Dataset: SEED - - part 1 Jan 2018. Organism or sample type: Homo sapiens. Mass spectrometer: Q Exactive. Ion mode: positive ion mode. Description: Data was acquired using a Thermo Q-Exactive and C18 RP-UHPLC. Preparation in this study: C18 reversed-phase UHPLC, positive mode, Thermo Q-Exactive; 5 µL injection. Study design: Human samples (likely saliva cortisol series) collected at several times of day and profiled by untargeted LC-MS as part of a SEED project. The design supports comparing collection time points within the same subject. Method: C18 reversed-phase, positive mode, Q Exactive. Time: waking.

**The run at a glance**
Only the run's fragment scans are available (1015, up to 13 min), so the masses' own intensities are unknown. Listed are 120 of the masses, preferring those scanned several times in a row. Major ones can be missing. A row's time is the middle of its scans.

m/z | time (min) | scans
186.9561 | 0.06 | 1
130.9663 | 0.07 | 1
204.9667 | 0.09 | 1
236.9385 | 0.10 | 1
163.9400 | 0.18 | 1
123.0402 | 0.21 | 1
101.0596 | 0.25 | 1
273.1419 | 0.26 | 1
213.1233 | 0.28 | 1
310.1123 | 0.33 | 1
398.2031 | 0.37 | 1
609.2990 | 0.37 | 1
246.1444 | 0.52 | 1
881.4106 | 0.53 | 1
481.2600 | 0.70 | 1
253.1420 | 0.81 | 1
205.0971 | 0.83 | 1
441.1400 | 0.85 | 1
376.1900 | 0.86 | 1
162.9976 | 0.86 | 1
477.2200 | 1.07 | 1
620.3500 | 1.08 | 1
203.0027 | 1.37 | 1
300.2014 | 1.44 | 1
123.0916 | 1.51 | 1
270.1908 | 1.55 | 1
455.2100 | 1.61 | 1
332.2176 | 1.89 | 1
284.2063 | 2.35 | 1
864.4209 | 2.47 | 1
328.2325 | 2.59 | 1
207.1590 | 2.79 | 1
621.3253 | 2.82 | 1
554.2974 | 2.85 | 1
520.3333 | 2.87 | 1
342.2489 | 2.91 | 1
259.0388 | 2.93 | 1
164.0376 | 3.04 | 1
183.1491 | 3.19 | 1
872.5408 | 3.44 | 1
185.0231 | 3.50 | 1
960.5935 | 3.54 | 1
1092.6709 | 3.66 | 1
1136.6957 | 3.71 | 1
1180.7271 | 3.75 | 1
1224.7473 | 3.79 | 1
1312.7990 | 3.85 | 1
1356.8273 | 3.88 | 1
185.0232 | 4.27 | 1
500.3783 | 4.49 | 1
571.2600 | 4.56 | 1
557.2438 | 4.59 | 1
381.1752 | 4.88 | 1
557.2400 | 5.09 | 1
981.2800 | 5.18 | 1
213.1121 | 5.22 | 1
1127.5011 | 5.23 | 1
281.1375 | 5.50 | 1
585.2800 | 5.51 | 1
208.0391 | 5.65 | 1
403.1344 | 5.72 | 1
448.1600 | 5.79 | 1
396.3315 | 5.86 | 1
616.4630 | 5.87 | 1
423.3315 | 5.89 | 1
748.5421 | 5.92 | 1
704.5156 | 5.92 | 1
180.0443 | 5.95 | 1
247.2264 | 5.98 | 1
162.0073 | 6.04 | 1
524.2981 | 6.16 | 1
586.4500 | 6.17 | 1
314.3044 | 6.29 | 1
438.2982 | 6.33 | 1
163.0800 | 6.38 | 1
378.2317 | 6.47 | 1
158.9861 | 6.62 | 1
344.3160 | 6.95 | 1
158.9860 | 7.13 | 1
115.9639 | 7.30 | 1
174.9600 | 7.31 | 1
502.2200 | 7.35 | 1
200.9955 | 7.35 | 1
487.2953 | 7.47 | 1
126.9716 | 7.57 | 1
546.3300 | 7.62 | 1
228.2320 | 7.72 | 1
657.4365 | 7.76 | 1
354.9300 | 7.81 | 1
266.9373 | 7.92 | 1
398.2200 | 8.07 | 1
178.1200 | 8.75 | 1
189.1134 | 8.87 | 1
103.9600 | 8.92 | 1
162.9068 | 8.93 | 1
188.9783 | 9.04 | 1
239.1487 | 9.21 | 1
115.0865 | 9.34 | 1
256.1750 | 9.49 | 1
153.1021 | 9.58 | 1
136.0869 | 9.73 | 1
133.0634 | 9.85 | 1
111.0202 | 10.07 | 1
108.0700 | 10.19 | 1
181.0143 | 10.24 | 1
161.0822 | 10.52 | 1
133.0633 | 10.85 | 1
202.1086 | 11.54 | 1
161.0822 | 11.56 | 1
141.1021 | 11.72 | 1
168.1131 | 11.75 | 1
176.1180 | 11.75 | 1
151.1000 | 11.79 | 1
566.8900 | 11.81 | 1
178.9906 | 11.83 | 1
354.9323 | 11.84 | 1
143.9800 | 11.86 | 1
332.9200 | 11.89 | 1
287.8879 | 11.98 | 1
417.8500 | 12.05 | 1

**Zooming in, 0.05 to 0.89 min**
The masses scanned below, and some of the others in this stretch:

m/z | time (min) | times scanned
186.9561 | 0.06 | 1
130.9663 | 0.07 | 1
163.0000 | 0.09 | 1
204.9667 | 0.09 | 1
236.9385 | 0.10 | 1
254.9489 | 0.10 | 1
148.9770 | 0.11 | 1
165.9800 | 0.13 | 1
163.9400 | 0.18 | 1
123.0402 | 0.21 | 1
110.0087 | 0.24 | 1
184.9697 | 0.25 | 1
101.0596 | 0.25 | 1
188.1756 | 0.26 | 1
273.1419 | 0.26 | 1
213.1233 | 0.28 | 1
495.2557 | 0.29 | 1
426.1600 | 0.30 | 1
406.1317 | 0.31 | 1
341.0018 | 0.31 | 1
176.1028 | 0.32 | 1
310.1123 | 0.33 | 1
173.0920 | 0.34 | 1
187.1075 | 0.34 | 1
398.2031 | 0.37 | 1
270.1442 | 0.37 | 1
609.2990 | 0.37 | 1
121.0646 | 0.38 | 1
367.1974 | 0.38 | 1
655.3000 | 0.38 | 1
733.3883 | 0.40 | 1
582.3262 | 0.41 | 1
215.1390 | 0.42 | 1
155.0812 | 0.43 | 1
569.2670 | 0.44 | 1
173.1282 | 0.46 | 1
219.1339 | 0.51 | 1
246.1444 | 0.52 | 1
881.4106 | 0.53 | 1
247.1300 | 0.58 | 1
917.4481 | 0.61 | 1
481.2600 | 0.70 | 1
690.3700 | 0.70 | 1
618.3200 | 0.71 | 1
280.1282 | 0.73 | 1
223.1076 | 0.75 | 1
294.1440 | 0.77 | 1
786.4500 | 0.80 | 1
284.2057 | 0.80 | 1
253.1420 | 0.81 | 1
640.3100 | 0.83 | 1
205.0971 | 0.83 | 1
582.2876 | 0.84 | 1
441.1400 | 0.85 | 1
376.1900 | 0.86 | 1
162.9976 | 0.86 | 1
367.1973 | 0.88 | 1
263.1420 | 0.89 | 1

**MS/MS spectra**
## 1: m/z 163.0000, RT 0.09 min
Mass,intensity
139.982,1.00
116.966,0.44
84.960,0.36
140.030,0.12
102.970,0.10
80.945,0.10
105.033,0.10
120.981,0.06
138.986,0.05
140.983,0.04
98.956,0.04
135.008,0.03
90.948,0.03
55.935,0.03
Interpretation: Likely inorganic or metal-containing ion.

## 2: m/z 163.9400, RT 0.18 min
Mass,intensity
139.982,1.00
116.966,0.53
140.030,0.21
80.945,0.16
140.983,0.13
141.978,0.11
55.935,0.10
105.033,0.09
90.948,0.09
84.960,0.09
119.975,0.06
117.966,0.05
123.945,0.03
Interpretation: Likely inorganic or metal-containing ion.

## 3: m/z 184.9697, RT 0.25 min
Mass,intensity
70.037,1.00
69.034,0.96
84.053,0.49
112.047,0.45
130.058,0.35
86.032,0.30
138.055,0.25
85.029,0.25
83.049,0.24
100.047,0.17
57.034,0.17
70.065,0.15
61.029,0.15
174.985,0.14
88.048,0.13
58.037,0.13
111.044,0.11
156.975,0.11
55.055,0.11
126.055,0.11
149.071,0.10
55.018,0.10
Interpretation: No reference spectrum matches. Formula: undetermined. Mass differences fit CO to 156.975.

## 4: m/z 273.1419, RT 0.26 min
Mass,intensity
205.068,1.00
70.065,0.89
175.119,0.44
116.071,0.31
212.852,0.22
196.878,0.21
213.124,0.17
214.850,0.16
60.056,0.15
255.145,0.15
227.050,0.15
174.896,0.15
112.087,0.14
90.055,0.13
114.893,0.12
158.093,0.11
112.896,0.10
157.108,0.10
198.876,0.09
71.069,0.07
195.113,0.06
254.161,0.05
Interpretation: Tentative composition C10H22N2NaO5+. Another ion of the same compound would help confirm this.

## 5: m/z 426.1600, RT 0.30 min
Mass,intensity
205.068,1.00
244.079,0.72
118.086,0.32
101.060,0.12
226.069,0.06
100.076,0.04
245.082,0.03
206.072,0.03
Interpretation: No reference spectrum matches. Formula: undetermined. Small ions: 118.086 C5H12NO2+, 101.060 C5H9O2+.

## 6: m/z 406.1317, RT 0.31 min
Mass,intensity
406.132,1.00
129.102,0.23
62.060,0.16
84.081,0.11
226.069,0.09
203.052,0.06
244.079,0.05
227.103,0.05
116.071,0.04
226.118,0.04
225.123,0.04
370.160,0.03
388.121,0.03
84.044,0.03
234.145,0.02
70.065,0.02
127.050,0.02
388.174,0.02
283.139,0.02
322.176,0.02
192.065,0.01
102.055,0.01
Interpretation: Likely formula C14H25NO11 ([M+Na]+, ion C14H25NNaO11+).
Peak assignments: 406.132 precursor | 388.121 C14H23NNaO10+ | 283.139 C11H23O8+ | 244.079 C8H15NNaO6+ | 226.069 C8H13NNaO5+ | 203.052 C6H12NaO6+ | 192.065 C10H10NO3+ | 116.071 C5H10NO2+ | 102.055 C4H8NO2+ | 84.081 C5H10N+ | 84.044 C4H6NO+ | 70.065 C4H8N+ | 62.060 C2H8NO+

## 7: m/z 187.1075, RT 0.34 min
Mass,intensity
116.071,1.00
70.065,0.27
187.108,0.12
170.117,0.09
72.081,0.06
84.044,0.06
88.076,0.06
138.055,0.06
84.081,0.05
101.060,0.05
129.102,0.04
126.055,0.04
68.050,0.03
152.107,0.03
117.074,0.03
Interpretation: [M+H]+ of C8H14N2O3; probably Alanyl-proline, CC(N)C(=O)N1CCCC1C(=O)O or a near isomer.
Peak assignments: 187.108 precursor | 138.055 C7H8NO2+ | 129.102 C6H13N2O+ | 126.055 C6H8NO2+ | 116.071 C5H10NO2+ | 101.060 C5H9O2+ | 88.076 C4H10NO+ | 84.081 C5H10N+ | 84.044 C4H6NO+ | 72.081 C4H10N+ | 70.065 C4H8N+

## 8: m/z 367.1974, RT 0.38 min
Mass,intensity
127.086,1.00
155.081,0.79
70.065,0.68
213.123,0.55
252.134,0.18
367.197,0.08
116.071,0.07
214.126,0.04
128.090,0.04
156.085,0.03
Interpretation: [M+H]+ of C17H26N4O5; a weak lead is NCC(=O)N1CCCC1C(=O)N1CCCC1C(=O)N1CCCC1C(=O)O or something close to it.
Peak assignments: 367.197 precursor | 252.134 C12H18N3O3+ | 213.123 C10H17N2O3+ | 155.081 C7H11N2O2+ | 127.086 C6H11N2O+ | 116.071 C5H10NO2+ | 70.065 C4H8N+

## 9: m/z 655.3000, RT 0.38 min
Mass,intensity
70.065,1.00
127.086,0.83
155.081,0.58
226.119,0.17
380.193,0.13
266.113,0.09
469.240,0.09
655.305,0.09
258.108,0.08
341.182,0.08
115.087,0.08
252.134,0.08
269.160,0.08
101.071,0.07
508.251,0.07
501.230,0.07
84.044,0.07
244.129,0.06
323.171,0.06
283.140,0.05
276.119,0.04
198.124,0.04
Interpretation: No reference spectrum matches. Formula: undetermined. Small ions: 155.081 C7H11N2O2+, 127.086 C6H11N2O+, 115.087 C5H11N2O+, 101.071 C4H9N2O+, 84.044 C4H6NO+, 70.065 C4H8N+. Possible markers: 70.065 (proline immonium).

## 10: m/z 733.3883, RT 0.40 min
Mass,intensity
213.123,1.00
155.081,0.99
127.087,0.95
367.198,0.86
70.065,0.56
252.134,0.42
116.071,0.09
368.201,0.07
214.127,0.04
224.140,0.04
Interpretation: Elutes with scan 8, and the two masses fit one molecule, C17H26N4O5, as [M+H]+ there and [2M+H]+ here. The ion is then C34H53N8O10+.
Peak assignments: 252.134 C12H18N3O3+ | 213.123 C10H17N2O3+ | 155.081 C7H11N2O2+ | 127.087 C6H11N2O+ | 116.071 C5H10NO2+ | 70.065 C4H8N+

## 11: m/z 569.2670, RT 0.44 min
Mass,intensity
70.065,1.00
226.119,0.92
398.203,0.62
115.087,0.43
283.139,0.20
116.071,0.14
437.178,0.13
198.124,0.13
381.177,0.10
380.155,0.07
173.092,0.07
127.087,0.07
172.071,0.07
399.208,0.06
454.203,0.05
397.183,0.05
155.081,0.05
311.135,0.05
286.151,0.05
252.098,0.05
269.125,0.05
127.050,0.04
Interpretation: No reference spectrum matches. Formula candidates: C22H41N4O13+, score 0.23. Small ions: 173.092 C7H13N2O3+, 172.071 C6H10N3O3+, 155.081 C7H11N2O2+, 127.087 C6H11N2O+, 116.071 C5H10NO2+, 115.087 C5H11N2O+, 70.065 C4H8N+. Possible markers: 70.065 (proline immonium).

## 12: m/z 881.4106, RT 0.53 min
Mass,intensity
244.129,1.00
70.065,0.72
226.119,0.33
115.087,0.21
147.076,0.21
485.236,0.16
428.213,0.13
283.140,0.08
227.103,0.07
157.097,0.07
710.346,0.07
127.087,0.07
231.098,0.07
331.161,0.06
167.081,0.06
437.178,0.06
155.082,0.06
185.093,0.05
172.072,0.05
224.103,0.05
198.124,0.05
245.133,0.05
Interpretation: Likely formula C36H56N12O14 ([M+H]+, ion C36H57N12O14+).
Peak assignments: 710.346 C30H48N9O11+ | 283.140 C12H19N4O4+ | 244.129 C10H18N3O4+ | 227.103 C10H15N2O4+ | 226.119 C10H16N3O3+ | 224.103 C10H14N3O3+ | 198.124 C9H16N3O2+ | 172.072 C6H10N3O3+ | 167.081 C8H11N2O2+ | 157.097 C7H13N2O2+ | 155.082 C7H11N2O2+ | 147.076 C5H11N2O3+ | 127.087 C6H11N2O+ | 115.087 C5H11N2O+ | 70.065 C4H8N+

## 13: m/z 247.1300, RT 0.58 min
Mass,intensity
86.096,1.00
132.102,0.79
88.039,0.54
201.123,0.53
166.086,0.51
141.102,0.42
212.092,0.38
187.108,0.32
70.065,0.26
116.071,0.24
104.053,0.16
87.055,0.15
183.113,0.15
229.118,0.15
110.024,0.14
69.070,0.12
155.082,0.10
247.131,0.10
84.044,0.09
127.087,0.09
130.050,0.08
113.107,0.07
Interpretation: [M+H]+ of C10H18N2O5; a weak lead is aspartylleucine, CC(C)CC(NC(=O)C(N)CC(=O)O)C(=O)O or something close to it. Likely class: Carboxylic acids and derivatives.
Peak assignments: 247.131 precursor | 229.118 C10H17N2O4+ | 212.092 C10H14NO4+ | 201.123 C9H17N2O3+ | 187.108 C8H15N2O3+ | 183.113 C9H15N2O2+ | 166.086 C9H12NO2+ | 155.082 C7H11N2O2+ | 141.102 C7H13N2O+ | 132.102 C6H14NO2+ | 130.050 C5H8NO3+ | 127.087 C6H11N2O+ | 116.071 C5H10NO2+ | 113.107 C6H13N2+ | 110.024 C5H4NO2+ | 88.039 C3H6NO2+ | 87.055 C3H7N2O+ | 86.096 C5H12N+ | 84.044 C4H6NO+ | 70.065 C4H8N+ | 69.070 C5H9+

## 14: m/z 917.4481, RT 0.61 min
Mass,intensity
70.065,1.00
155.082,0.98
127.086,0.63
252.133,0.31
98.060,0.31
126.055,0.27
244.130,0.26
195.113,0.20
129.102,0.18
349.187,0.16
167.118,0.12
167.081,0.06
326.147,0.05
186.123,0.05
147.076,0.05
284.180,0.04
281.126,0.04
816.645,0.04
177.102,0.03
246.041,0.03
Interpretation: Likely formula C40H60N12O13 ([M+H]+, ion C40H61N12O13+).
Peak assignments: 252.133 C10H16N6O2+• | 244.130 C11H14N7+ | 195.113 C10H15N2O2+ | 186.123 C8H16N3O2+ | 167.118 C9H15N2O+ | 167.081 C8H11N2O2+ | 155.082 C7H11N2O2+ | 147.076 C5H11N2O3+ | 129.102 C6H13N2O+ | 127.086 C6H11N2O+ | 126.055 C6H8NO2+ | 98.060 C5H8NO+ | 70.065 C4H8N+

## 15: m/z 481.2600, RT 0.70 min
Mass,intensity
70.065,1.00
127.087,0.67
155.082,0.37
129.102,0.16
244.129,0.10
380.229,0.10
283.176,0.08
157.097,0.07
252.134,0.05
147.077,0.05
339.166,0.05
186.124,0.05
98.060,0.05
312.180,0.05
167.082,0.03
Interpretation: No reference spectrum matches. Formula: undetermined. Small ions: 157.097 C7H13N2O2+, 155.082 C7H11N2O2+, 147.077 C5H11N2O3+, 129.102 C6H13N2O+, 127.087 C6H11N2O+, 98.060 C5H8NO+, 70.065 C4H8N+. Possible markers: 70.065 (proline immonium).

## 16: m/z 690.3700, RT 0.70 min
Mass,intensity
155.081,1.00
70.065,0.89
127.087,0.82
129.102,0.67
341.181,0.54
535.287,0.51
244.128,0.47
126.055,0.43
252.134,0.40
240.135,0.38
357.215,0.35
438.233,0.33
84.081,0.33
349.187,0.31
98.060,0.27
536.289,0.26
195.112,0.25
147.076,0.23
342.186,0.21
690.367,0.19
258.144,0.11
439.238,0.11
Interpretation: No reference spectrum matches. Formula: undetermined. Small ions: 155.081 C7H11N2O2+, 147.076 C5H11N2O3+, 129.102 C6H13N2O+, 127.087 C6H11N2O+, 126.055 C6H8NO2+, 98.060 C5H8NO+, 84.081 C5H10N+, 70.065 C4H8N+. Possible markers: 84.081 (lysine or pipecolate immonium), 70.065 (proline immonium).

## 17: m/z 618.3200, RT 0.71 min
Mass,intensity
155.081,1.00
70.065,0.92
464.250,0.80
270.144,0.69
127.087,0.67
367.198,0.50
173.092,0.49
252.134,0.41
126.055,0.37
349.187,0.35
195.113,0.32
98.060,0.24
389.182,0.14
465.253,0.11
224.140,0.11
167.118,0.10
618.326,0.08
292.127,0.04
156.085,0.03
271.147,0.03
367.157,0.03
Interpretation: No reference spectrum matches. Formula: undetermined. Small ions: 173.092 C7H13N2O3+, 167.118 C9H15N2O+, 155.081 C7H11N2O2+, 127.087 C6H11N2O+, 126.055 C6H8NO2+, 98.060 C5H8NO+, 70.065 C4H8N+. Possible markers: 70.065 (proline immonium).

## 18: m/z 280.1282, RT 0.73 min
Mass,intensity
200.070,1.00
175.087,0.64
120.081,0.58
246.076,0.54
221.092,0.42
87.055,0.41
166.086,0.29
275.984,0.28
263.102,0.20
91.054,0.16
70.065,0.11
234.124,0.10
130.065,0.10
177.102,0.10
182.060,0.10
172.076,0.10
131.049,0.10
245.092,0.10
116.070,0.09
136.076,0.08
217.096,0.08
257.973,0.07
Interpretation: [M+H]+, C13H17N3O4, NC(=O)CC(N)C(=O)NC(Cc1ccccc1)C(=O)O, asparaginyl-phenylalanine [level 2].
Peak assignments: 263.102 C13H15N2O4+ | 245.092 C13H13N2O3+ | 234.124 C12H16N3O2+ | 221.092 C11H13N2O3+ from *C(N)C(=O)NC(Cc1ccccc1)C(=O)O | 217.096 C12H13N2O2+ | 200.070 C12H10NO2+ | 182.060 C12H8NO+ | 177.102 C10H13N2O+ | 175.087 C10H11N2O+ | 172.076 C11H10NO+ | 166.086 C9H12NO2+ from *NC(Cc1ccccc1)C(=O)O | 131.049 C9H7O+ | 130.065 C9H8N+ | 120.081 C8H10N+ phenylalanine immonium | 91.054 C7H7+ benzyl/tropylium | 87.055 C3H7N2O+ | 70.065 C4H8N+

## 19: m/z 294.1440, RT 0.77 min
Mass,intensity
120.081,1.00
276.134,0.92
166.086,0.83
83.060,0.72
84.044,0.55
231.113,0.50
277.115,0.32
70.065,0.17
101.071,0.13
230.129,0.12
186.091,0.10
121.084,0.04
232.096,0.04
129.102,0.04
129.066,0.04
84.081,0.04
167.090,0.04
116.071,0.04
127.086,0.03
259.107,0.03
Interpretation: [M+H]+ of C14H19N3O4; a weak lead is Gln-Phe, NC(=O)CCC(N)C(=O)NC(Cc1ccccc1)C(=O)O or something close to it.
Peak assignments: 276.134 C14H18N3O3+ | 232.096 C13H14NO3+ | 231.113 C13H15N2O2+ | 230.129 C13H16N3O+ | 186.091 C12H12NO+ | 166.086 C9H12NO2+ | 129.102 C6H13N2O+ | 129.066 C5H9N2O2+ | 120.081 C8H10N+ | 101.071 C4H9N2O+ | 84.044 C4H6NO+ | 83.060 C4H7N2+ | 70.065 C4H8N+

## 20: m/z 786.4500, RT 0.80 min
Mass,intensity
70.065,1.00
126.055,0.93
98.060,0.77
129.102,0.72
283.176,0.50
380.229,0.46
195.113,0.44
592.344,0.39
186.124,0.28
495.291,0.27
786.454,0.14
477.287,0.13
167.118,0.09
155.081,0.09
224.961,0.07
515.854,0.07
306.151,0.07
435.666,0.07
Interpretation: Tentative composition C38H60N9O9+.
Peak assignments: 786.454 precursor | 592.344 C28H46N7O7+ | 477.287 C28H37N4O3+ | 195.113 C10H15N2O2+ | 186.124 C8H16N3O2+ | 167.118 C9H15N2O+ | 155.081 C7H11N2O2+ | 129.102 C6H13N2O+ | 126.055 C6H8NO2+ | 98.060 C5H8NO+ | 70.065 C4H8N+

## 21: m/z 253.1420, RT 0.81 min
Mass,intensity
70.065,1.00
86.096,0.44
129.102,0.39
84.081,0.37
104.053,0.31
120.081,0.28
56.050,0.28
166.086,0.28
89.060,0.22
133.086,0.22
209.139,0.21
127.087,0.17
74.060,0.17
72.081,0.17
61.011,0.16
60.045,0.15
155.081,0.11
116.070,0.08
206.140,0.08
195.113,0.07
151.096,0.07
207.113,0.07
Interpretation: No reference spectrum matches. Formula: undetermined. Small ions: 151.096 C6H15O4+, 133.086 C6H13O3+, 129.102 C6H13N2O+, 120.081 C8H10N+, 116.070 C5H10NO2+, 89.060 C4H9O2+, 86.096 C5H12N+, 84.081 C5H10N+, 74.060 C3H8NO+, 72.081 C4H10N+, 70.065 C4H8N+, 60.045 C2H6NO+, 56.050 C3H6N+. Possible markers: 133.086 (polyethylene glycol unit), 120.081 (phenylalanine immonium), 89.060 (polyethylene glycol unit).

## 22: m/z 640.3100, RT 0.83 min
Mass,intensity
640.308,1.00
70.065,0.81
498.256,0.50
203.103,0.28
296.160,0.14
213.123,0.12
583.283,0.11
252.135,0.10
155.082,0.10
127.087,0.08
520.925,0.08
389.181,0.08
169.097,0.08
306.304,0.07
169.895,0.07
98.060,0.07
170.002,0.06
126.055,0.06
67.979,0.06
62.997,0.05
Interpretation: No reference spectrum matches. Formula: undetermined. Small ions: 169.097 C8H13N2O2+, 155.082 C7H11N2O2+, 127.087 C6H11N2O+, 126.055 C6H8NO2+, 98.060 C5H8NO+, 70.065 C4H8N+. Possible markers: 70.065 (proline immonium).

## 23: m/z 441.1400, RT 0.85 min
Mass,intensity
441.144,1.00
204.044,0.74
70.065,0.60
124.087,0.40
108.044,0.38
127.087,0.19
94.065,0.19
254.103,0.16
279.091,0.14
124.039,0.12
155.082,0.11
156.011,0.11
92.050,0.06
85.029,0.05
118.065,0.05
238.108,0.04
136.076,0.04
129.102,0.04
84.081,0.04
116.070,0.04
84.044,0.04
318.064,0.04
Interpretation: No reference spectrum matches. Formula candidates: C21H21N4O7+, score 0.39. Small ions: 155.082 C7H11N2O2+, 136.076 C8H10NO+, 129.102 C6H13N2O+, 127.087 C6H11N2O+, 124.087 C6H10N3+, 124.039 C6H6NO2+, 118.065 C8H8N+, 116.070 C5H10NO2+, 108.044 C6H6NO+, 94.065 C6H8N+, 92.050 C6H6N+, 85.029 C4H5O2+, 84.081 C5H10N+, 84.044 C4H6NO+, 70.065 C4H8N+. Possible markers: 70.065 (proline immonium).

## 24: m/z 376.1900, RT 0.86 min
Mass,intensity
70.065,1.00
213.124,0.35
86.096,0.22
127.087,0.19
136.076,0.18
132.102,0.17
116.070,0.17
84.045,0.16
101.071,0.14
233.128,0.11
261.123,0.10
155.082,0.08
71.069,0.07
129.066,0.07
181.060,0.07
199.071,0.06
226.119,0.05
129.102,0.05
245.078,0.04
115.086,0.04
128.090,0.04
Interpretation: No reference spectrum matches. Formula candidates: C16H30N3O5S+, score 0.48. Small ions: 155.082 C7H11N2O2+, 136.076 C8H10NO+, 132.102 C6H14NO2+, 129.102 C6H13N2O+, 129.066 C5H9N2O2+, 127.087 C6H11N2O+, 116.070 C5H10NO2+, 101.071 C4H9N2O+, 86.096 C5H12N+, 84.045 C4H6NO+, 70.065 C4H8N+. Possible markers: 136.076 (tyrosine immonium), 86.096 (leucine or isoleucine immonium), 84.045 (glutamate or glutamine fragment).

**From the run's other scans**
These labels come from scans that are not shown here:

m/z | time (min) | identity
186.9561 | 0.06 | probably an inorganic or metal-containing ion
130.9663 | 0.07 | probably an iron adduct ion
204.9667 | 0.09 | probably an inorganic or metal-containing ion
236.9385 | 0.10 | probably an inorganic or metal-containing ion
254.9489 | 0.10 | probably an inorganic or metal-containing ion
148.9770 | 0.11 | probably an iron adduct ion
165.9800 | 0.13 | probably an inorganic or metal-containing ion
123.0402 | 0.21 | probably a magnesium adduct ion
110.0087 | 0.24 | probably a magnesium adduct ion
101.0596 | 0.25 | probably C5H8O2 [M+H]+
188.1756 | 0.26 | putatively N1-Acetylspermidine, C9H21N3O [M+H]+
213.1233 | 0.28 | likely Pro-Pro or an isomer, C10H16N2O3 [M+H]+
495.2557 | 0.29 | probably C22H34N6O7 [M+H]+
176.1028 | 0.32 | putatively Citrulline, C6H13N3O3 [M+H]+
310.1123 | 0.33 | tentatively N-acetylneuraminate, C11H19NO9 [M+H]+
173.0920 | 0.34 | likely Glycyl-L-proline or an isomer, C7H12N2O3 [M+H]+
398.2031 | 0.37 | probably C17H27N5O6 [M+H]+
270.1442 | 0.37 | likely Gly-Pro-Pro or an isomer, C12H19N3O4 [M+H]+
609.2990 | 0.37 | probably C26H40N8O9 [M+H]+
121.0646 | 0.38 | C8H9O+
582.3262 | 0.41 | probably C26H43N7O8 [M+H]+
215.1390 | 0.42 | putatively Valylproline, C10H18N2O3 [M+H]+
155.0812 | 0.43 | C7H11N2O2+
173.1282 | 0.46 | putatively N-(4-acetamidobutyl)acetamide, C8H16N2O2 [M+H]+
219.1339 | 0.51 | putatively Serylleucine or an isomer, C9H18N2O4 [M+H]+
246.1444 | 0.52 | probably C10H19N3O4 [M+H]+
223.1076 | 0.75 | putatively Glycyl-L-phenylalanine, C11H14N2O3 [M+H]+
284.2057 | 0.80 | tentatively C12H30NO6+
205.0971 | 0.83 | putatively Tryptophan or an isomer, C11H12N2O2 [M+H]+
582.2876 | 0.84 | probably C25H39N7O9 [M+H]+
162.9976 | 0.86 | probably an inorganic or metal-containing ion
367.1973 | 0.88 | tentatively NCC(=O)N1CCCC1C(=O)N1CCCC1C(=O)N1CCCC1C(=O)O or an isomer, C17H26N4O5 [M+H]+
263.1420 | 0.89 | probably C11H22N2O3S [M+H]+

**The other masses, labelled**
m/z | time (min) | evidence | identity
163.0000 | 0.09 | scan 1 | probably an inorganic or metal-containing ion
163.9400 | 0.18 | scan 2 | probably an inorganic or metal-containing ion
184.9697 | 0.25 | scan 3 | no label
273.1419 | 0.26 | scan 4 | tentatively C10H22N2NaO5+
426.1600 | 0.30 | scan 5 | no label
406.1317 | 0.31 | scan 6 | probably C14H25NO11 [M+Na]+
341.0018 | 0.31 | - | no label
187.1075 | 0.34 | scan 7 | likely Alanyl-proline or an isomer, C8H14N2O3 [M+H]+
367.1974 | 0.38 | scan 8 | tentatively NCC(=O)N1CCCC1C(=O)N1CCCC1C(=O)N1CCCC1C(=O)O or an isomer, C17H26N4O5 [M+H]+
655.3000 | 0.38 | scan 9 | no label
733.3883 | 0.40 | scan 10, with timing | probably [2M+H]+ of the molecule that gives 367.1974 (tentatively NCC(=O)N1CCCC1C(=O)N1CCCC1C(=O)N1CCCC1C(=O)O or an isomer)
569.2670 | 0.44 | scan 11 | no label
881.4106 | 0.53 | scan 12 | probably C36H56N12O14 [M+H]+
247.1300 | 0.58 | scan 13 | tentatively aspartylleucine or an isomer, C10H18N2O5 [M+H]+
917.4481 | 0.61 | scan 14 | probably C40H60N12O13 [M+H]+
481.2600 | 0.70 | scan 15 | no label
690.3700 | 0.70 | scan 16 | no label
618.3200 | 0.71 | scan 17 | no label
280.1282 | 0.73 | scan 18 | putatively asparaginyl-phenylalanine, C13H17N3O4 [M+H]+
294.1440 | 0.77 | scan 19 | tentatively Gln-Phe or an isomer, C14H19N3O4 [M+H]+
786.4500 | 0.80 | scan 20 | tentatively C38H60N9O9+
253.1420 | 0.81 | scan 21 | no label
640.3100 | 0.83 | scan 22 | no label
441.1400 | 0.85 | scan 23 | no label
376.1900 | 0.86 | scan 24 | no label

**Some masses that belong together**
- At 0.38 min, 2 masses probably come from one molecule, tentatively NCC(=O)N1CCCC1C(=O)N1CCCC1C(=O)N1CCCC1C(=O)O or an isomer (C17H26N4O5): 367.1974 [M+H]+ and 733.3883 [2M+H]+.